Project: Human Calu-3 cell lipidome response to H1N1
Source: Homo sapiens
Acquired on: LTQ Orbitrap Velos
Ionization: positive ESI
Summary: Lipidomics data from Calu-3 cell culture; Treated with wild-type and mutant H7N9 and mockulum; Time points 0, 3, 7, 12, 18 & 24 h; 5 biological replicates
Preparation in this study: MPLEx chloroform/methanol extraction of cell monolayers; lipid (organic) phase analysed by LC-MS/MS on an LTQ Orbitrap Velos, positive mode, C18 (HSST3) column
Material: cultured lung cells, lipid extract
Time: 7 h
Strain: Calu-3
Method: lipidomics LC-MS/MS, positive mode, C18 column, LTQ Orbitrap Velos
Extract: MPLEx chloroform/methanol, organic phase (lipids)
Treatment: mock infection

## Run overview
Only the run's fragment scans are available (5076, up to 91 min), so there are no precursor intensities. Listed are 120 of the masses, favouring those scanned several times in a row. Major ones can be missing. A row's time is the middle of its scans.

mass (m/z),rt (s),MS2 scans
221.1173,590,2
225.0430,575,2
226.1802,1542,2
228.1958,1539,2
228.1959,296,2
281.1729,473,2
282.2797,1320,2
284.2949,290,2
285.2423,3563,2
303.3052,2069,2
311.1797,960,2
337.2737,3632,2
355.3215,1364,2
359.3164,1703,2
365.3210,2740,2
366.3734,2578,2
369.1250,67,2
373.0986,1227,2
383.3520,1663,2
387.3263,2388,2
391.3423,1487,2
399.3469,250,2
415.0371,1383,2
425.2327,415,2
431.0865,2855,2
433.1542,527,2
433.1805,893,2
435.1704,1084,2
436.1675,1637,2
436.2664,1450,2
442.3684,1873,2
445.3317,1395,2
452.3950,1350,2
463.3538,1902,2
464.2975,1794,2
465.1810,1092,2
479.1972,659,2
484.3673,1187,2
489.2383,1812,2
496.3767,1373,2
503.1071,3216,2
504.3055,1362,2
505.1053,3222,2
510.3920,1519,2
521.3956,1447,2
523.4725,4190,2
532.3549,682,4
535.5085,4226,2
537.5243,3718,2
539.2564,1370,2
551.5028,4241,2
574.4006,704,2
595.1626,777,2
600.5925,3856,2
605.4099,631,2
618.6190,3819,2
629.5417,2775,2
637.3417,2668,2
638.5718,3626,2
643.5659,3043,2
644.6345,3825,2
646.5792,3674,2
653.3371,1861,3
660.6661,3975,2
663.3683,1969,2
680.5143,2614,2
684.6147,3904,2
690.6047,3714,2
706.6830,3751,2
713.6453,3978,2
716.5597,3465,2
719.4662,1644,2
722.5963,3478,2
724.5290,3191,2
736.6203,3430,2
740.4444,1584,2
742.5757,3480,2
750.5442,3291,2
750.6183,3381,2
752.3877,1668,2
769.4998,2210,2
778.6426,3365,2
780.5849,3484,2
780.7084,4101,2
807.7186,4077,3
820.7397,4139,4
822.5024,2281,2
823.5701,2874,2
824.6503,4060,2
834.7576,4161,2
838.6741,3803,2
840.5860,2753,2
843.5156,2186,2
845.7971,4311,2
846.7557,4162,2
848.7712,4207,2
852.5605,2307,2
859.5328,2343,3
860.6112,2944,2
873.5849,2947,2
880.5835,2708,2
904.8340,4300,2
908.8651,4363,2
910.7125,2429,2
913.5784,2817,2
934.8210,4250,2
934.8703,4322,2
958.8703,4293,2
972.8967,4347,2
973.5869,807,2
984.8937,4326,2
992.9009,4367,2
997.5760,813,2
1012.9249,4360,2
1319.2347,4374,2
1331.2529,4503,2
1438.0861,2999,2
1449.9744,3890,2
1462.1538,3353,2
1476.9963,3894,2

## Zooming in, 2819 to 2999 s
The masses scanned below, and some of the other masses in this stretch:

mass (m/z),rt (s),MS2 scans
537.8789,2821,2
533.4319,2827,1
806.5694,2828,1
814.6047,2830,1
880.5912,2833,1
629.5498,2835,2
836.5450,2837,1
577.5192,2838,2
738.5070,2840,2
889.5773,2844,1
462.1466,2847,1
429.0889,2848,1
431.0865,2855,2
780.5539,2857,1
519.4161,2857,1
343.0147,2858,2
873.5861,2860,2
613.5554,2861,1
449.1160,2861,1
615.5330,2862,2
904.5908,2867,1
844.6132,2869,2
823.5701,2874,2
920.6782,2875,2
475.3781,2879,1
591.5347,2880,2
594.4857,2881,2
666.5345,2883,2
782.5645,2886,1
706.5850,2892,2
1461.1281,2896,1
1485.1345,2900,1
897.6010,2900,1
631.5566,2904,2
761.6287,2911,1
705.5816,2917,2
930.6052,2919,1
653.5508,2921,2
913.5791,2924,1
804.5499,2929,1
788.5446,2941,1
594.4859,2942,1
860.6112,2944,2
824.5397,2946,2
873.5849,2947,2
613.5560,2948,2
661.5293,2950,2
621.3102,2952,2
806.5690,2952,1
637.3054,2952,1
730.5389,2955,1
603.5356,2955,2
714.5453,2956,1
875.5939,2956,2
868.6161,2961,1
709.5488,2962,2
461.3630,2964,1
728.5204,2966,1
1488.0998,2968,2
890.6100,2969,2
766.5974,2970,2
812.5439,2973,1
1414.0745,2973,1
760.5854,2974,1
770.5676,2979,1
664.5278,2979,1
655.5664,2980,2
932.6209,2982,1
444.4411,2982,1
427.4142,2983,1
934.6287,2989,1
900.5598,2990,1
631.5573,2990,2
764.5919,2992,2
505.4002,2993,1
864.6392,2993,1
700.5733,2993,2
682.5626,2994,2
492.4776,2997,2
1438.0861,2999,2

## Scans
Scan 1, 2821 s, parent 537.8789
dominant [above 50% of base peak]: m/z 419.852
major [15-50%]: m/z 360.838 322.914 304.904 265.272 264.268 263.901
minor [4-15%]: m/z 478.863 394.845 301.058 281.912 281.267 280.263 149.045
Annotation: Reads as inorganic or metal-containing ion.

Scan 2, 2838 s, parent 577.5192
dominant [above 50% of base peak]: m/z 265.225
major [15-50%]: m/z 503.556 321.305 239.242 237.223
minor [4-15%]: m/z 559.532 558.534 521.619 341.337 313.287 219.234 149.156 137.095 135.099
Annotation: The ion is C37H69O4+. This scan alone may not settle the call.

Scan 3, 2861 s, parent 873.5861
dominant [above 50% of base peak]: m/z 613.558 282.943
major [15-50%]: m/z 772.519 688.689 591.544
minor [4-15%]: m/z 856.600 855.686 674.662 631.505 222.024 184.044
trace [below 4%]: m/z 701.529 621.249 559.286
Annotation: Ion formula probably C47H86O12P+.

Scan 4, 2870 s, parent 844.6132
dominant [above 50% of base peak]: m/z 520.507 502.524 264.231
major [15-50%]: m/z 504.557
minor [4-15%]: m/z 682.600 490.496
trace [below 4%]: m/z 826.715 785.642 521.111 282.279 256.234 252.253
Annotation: The ion is C46H86NO12+. This scan alone may not settle the call.

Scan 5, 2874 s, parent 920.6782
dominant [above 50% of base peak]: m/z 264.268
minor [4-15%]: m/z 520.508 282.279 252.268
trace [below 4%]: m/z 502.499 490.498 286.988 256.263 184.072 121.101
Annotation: Ion C48H94N3O13+, likely [M+NH4]+ of C48H90N2O13; structure open.
Peaks: m/z 520.508 C34H66NO2+ | m/z 282.279 C18H36NO+ | m/z 264.268 C18H34N+ | m/z 252.268 C17H34N+
Possible structures for C48H90N2O13 [M+NH4]+ (probability): 0.09 CCCCCCCCCCCCCC=CC(O)C(COC1OC(CO)C(OC2OC(CO)C(O)C(O)C2NC(C)=O)C(O)C1O)NC(=O)CCCCCCCCCCCCCCC (in silico) | 0.03 CCCCCCCCCCCCCC=CC(O)C(COC1OC(CO)C(OC2OC(CO)C(O)C(O)C2O)C(O)C1NC(C)=O)NC(=O)CCCCCCCCCCCCCCC | 0.88 something else

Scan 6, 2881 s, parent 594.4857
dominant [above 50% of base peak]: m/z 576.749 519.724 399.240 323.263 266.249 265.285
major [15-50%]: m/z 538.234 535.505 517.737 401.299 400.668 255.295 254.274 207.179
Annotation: The ion is C32H69NO6P+. This scan alone may not settle the call.

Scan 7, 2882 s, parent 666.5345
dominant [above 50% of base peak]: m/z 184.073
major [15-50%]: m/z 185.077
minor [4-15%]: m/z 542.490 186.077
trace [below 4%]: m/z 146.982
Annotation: A weak lead: PC O-28:0, C36H74NO7P, [M+H]+. What was isolated is the M+2 isotope of that ion.

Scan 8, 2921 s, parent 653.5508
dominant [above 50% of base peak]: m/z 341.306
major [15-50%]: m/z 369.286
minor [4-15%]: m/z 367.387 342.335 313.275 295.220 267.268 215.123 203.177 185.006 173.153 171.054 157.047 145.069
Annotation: The ion is C43H73O4+. Class: Glycerolipids. This scan alone may not settle the call.
Peaks: m/z 341.306 C21H41O3+ | m/z 313.275 C19H37O3+ | m/z 267.268 C18H35O+ | m/z 173.153 C10H21O2+

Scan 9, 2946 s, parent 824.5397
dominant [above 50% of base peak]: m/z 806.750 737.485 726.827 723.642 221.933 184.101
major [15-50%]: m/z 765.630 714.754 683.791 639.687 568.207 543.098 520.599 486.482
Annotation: The ion is C43H80NNaO10P+. This scan alone may not settle the call.

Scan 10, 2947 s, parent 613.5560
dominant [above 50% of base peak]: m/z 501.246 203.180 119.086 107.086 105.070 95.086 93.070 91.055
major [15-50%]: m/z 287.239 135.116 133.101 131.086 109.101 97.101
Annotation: Ion formula probably C41H73O3+.
Peaks: m/z 203.180 C15H23+ | m/z 135.116 C10H15+ | m/z 133.101 C10H13+ | m/z 131.086 C10H11+ | m/z 119.086 C9H11+ | m/z 109.101 C8H13+ | m/z 107.086 C8H11+ | m/z 105.070 C8H9+ | m/z 97.101 C7H13+ | m/z 95.086 C7H11+ | m/z 93.070 C7H9+ | m/z 91.055 C7H7+
Possible structures for C41H72O3 [M+H]+ (probability): 0.09 CCCCCC=CCC=CCC=CCC=CCCCC(=O)OC(=O)CCCCCCCCCCCCCCCCCCCC (in silico) | 0.03 CCCCCC=CCC=CCC=CCC=CCCCC(=O)OCC(=O)CCCCCCCCCCCCCCCCCCC (in silico) | 0.03 CCCCCC=CCC=CCC=CCC=CCCCC(=O)OCCCCCCCCCCCCCCCCCCCCC=O (in silico) | 0.85 something else

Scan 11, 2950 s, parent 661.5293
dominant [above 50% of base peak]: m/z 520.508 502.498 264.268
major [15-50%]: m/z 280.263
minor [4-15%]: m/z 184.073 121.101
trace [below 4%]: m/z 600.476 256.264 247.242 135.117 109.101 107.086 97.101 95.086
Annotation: The ion is C36H74N2O6P+. Class: Organic phosphoric acids and derivatives.
Peaks: m/z 520.508 C34H66NO2+ | m/z 502.498 C34H64NO+ | m/z 280.263 C18H34NO+ | m/z 264.268 C18H34N+ | m/z 184.073 C5H15NO4P+ | m/z 121.101 C9H13+

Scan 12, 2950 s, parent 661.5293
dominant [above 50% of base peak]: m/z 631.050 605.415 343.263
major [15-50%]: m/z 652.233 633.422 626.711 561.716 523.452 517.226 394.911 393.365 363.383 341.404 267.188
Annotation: The ion is C36H74N2O6P+. This scan alone may not settle the call.

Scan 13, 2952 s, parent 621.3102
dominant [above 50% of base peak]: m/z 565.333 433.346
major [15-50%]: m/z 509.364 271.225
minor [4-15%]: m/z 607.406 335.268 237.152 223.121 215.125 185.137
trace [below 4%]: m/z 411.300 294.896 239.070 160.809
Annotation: Ion formula probably C33H51O7P2+. This scan alone may not settle the call.

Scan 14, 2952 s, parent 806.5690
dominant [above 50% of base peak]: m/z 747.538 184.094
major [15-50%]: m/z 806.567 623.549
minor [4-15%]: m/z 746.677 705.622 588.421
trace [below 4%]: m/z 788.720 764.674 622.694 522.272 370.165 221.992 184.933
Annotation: Ion formula probably C46H81NO8P+. This scan alone may not settle the call.

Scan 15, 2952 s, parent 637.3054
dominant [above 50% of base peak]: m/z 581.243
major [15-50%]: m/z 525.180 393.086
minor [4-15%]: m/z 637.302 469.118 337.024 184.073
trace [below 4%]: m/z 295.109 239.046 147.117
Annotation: [M+H]+ of C33H50O8P2; best candidate, uncertain: CC(C)(C)c1ccc(OP2(=O)OCC3(CO2)COP(=O)(Oc2ccc(C(C)(C)C)cc2C(C)(C)C)OC3)c(C(C)(C)C)c1. This scan alone may not settle the call.
Peaks: m/z 637.302 precursor | m/z 581.243 C29H43O8P2+ loss of C4H8 | m/z 525.180 C25H35O8P2+ | m/z 469.118 C21H27O8P2+ | m/z 393.086 C15H23O8P2+ | m/z 337.024 C11H15O8P2+
Possible structures for C33H50O8P2 [M+H]+ (probability): 0.58 CC(C)(C)c1ccc(OP2(=O)OCC3(CO2)COP(=O)(Oc2ccc(C(C)(C)C)cc2C(C)(C)C)OC3)c(C(C)(C)C)c1 | 0.42 something else

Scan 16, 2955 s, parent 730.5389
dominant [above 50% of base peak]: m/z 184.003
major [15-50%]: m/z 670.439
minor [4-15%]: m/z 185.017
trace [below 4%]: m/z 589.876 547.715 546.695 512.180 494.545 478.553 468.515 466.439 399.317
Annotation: Ion formula probably C40H77NO8P+. This scan alone may not settle the call.

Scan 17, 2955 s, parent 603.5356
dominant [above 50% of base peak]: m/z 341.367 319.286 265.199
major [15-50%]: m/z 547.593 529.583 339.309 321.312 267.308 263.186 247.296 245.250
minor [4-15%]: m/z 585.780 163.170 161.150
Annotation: Ion formula probably C39H71O4+. This scan alone may not settle the call.

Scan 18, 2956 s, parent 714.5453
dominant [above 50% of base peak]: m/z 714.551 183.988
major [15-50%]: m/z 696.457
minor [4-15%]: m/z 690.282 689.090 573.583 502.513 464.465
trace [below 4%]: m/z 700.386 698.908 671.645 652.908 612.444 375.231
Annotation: Candidate ion formulas, none certain: C40H77NO7P+ 0.22. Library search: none.

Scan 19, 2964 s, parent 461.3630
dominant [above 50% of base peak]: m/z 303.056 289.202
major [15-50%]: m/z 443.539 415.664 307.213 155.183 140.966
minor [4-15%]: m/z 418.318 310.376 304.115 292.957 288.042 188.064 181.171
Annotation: The ion is C29H49O4+. This scan alone may not settle the call. Much of the strong signal is not assigned to this ion.

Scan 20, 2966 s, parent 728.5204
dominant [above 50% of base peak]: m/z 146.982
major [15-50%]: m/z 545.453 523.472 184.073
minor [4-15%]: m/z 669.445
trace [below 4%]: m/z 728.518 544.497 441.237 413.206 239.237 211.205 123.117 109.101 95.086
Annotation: Ion C38H76NNaO8P+, likely [M+Na]+ of C38H76NO8P; structure open. Class: Glycerophospholipids.
Peaks: m/z 728.518 precursor | m/z 669.445 C35H67NaO8P+ loss of C3H9N | m/z 545.453 C33H62NaO4+ | m/z 146.982 C2H5NaO4P+

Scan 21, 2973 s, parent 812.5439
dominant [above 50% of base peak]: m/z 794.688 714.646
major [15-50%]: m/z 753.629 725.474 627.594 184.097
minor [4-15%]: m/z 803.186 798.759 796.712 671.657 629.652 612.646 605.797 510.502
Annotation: Ion formula probably C44H79NO10P+. Much of the strong signal is not assigned to this ion.

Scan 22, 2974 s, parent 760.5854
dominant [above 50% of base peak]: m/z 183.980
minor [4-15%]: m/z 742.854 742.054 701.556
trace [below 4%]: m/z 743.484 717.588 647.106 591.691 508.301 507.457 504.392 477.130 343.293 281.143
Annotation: A weak lead: PC 34:1, C42H82NO8P, [M+H]+.

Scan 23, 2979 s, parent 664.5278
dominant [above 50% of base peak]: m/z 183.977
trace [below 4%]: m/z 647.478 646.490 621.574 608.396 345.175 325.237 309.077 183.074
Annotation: Ion formula probably C36H75NO7P+. This scan alone may not settle the call.

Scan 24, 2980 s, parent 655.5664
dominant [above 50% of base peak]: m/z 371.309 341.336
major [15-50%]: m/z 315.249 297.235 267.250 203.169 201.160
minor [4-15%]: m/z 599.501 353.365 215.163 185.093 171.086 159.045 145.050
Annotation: The ion is C43H75O4+. This scan alone may not settle the call.

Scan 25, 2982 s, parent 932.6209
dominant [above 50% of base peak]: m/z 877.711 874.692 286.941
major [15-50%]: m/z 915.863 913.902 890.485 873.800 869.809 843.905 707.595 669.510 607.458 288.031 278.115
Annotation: Ion formula probably C49H91NO13P+. This scan alone may not settle the call.

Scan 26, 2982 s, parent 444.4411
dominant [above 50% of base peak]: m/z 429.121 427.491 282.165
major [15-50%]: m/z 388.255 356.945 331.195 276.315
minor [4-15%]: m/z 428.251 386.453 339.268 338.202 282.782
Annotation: Ion formula probably C27H58NO3+. This scan alone may not settle the call.

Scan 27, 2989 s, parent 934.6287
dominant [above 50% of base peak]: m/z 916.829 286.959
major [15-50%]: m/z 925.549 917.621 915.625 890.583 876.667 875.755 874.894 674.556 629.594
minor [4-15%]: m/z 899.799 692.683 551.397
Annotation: Ion formula probably C49H91NO13P+. What was isolated is the M+2 isotope of that ion.

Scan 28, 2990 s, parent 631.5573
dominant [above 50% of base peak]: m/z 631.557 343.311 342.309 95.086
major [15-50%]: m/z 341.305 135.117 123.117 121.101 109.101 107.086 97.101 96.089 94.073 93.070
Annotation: Low-mass fragments fit 135.117 C10H15+, 123.117 C9H15+, 121.101 C9H13+, 109.101 C8H13+, 107.086 C8H11+, 97.101 C7H13+, 95.086 C7H11+, 93.070 C7H9+. No formula scored well. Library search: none.

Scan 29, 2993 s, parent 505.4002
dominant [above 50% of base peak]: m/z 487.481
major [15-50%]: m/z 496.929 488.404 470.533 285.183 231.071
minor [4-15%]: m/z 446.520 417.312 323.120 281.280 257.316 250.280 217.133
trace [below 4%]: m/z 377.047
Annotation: Ion formula probably C30H53N2O4+. This scan alone may not settle the call.

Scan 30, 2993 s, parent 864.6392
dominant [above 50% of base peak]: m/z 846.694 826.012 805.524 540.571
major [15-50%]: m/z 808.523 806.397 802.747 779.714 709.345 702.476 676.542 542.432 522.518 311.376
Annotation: Ion formula probably C46H90NO13+. This scan alone may not settle the call. Much of the strong signal is not assigned to this ion.

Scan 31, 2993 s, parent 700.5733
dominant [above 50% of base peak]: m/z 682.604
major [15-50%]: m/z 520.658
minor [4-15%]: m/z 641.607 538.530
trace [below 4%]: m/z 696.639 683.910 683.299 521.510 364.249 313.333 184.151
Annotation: Ion formula probably C40H78NO8+. Much of the strong signal is not assigned to this ion.

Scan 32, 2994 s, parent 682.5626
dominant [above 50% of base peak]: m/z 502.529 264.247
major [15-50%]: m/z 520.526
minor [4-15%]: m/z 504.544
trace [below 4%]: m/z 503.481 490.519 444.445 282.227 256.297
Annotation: Ion formula probably C40H76NO7+. This scan alone may not settle the call.

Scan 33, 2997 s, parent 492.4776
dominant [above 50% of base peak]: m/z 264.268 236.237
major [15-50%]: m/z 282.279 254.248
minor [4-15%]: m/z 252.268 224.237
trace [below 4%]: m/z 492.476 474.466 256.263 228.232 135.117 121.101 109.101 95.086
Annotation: Lipid: Cer 32:1;O2 (C32H63NO3, [M+H-H2O]+). Only the total of carbons and double bonds is known.
Peaks: m/z 492.476 precursor | m/z 282.279 C18H36NO+ | m/z 264.268 C18H34N+ | m/z 254.248 C16H32NO+ | m/z 252.268 C17H34N+ | m/z 236.237 C16H30N+ | m/z 224.237 C15H30N+

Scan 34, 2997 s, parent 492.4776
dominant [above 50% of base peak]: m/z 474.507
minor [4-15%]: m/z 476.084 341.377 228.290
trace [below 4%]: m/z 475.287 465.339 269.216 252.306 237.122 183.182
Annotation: The ion is C32H62NO2+. This scan alone may not settle the call. Much of the strong signal is not assigned to this ion.

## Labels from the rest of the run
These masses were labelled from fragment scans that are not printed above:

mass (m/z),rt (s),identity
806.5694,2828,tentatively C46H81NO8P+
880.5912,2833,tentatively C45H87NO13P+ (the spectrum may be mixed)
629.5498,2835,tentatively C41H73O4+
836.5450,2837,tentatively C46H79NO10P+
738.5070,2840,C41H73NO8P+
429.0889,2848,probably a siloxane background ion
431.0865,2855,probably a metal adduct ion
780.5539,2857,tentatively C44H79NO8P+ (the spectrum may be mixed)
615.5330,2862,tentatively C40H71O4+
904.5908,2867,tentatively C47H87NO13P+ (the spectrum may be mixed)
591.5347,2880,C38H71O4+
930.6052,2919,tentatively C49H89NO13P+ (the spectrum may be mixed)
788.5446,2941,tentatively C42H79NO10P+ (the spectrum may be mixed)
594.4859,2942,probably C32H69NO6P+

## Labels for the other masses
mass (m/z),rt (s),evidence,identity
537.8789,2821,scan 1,probably an inorganic or metal-containing ion
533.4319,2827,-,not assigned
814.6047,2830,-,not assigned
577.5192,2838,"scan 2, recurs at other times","probably C37H69O4+ (perhaps background, or a peak's tail)"
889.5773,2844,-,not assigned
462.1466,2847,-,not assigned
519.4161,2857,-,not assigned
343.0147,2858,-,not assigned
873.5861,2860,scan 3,tentatively C47H86O12P+
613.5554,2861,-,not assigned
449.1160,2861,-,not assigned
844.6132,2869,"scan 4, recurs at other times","probably C46H86NO12+ (perhaps background, or a peak's tail)"
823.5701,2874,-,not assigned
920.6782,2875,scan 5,probably C48H90N2O13 [M+NH4]+
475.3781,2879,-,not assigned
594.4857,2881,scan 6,probably C32H69NO6P+
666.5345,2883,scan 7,perhaps an isotope peak of C36H75NO7P+
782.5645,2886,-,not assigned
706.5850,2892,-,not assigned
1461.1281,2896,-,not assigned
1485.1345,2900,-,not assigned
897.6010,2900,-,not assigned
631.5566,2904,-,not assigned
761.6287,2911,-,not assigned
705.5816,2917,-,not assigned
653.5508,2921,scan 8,probably C43H73O4+
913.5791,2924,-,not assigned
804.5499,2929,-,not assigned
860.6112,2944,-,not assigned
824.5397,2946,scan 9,probably C43H80NNaO10P+
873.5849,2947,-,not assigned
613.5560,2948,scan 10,tentatively C41H73O3+
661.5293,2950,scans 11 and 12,C36H74N2O6P+
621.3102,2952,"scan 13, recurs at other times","tentatively C33H51O7P2+ (perhaps background, or a peak's tail)"
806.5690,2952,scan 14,tentatively C46H81NO8P+
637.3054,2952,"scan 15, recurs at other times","tentatively CC(C)(C)c1ccc(OP2(=O)OCC3(CO2)COP(=O)(Oc2ccc(C(C)(C)C)cc2C(C)(C)C)OC3)c(C(C)(C)C)c1, C33H50O8P2 [M+H]+, usually a lab contaminant (perhaps background, or a peak's tail)"
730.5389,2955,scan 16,tentatively C40H77NO8P+
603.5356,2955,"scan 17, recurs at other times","tentatively C39H71O4+ (perhaps background, or a peak's tail)"
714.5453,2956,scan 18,not assigned
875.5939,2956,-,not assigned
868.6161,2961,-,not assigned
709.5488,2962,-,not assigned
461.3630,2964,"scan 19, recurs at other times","probably C29H49O4+ (the spectrum may be mixed) (perhaps background, or a peak's tail)"
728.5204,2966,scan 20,probably C38H76NO8P [M+Na]+
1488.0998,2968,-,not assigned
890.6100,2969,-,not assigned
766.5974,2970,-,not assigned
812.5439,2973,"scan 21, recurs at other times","tentatively C44H79NO10P+ (the spectrum may be mixed) (perhaps background, or a peak's tail)"
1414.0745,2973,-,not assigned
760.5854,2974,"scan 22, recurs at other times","tentatively PC 34:1, C42H82NO8P [M+H]+ (perhaps background, or a peak's tail)"
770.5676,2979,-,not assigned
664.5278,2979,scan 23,tentatively C36H75NO7P+
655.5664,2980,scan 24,probably C43H75O4+
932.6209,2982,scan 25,tentatively C49H91NO13P+
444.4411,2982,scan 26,tentatively C27H58NO3+
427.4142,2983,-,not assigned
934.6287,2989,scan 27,perhaps an isotope peak of C49H91NO13P+
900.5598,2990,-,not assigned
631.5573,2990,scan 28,not assigned
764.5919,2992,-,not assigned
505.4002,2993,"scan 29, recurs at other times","tentatively C30H53N2O4+ (perhaps background, or a peak's tail)"
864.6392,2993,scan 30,tentatively C46H90NO13+ (the spectrum may be mixed)
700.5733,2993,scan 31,tentatively C40H78NO8+ (the spectrum may be mixed)
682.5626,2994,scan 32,tentatively C40H76NO7+
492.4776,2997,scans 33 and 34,"Cer 32:1;O2, C32H63NO3 [M+H-H2O]+"
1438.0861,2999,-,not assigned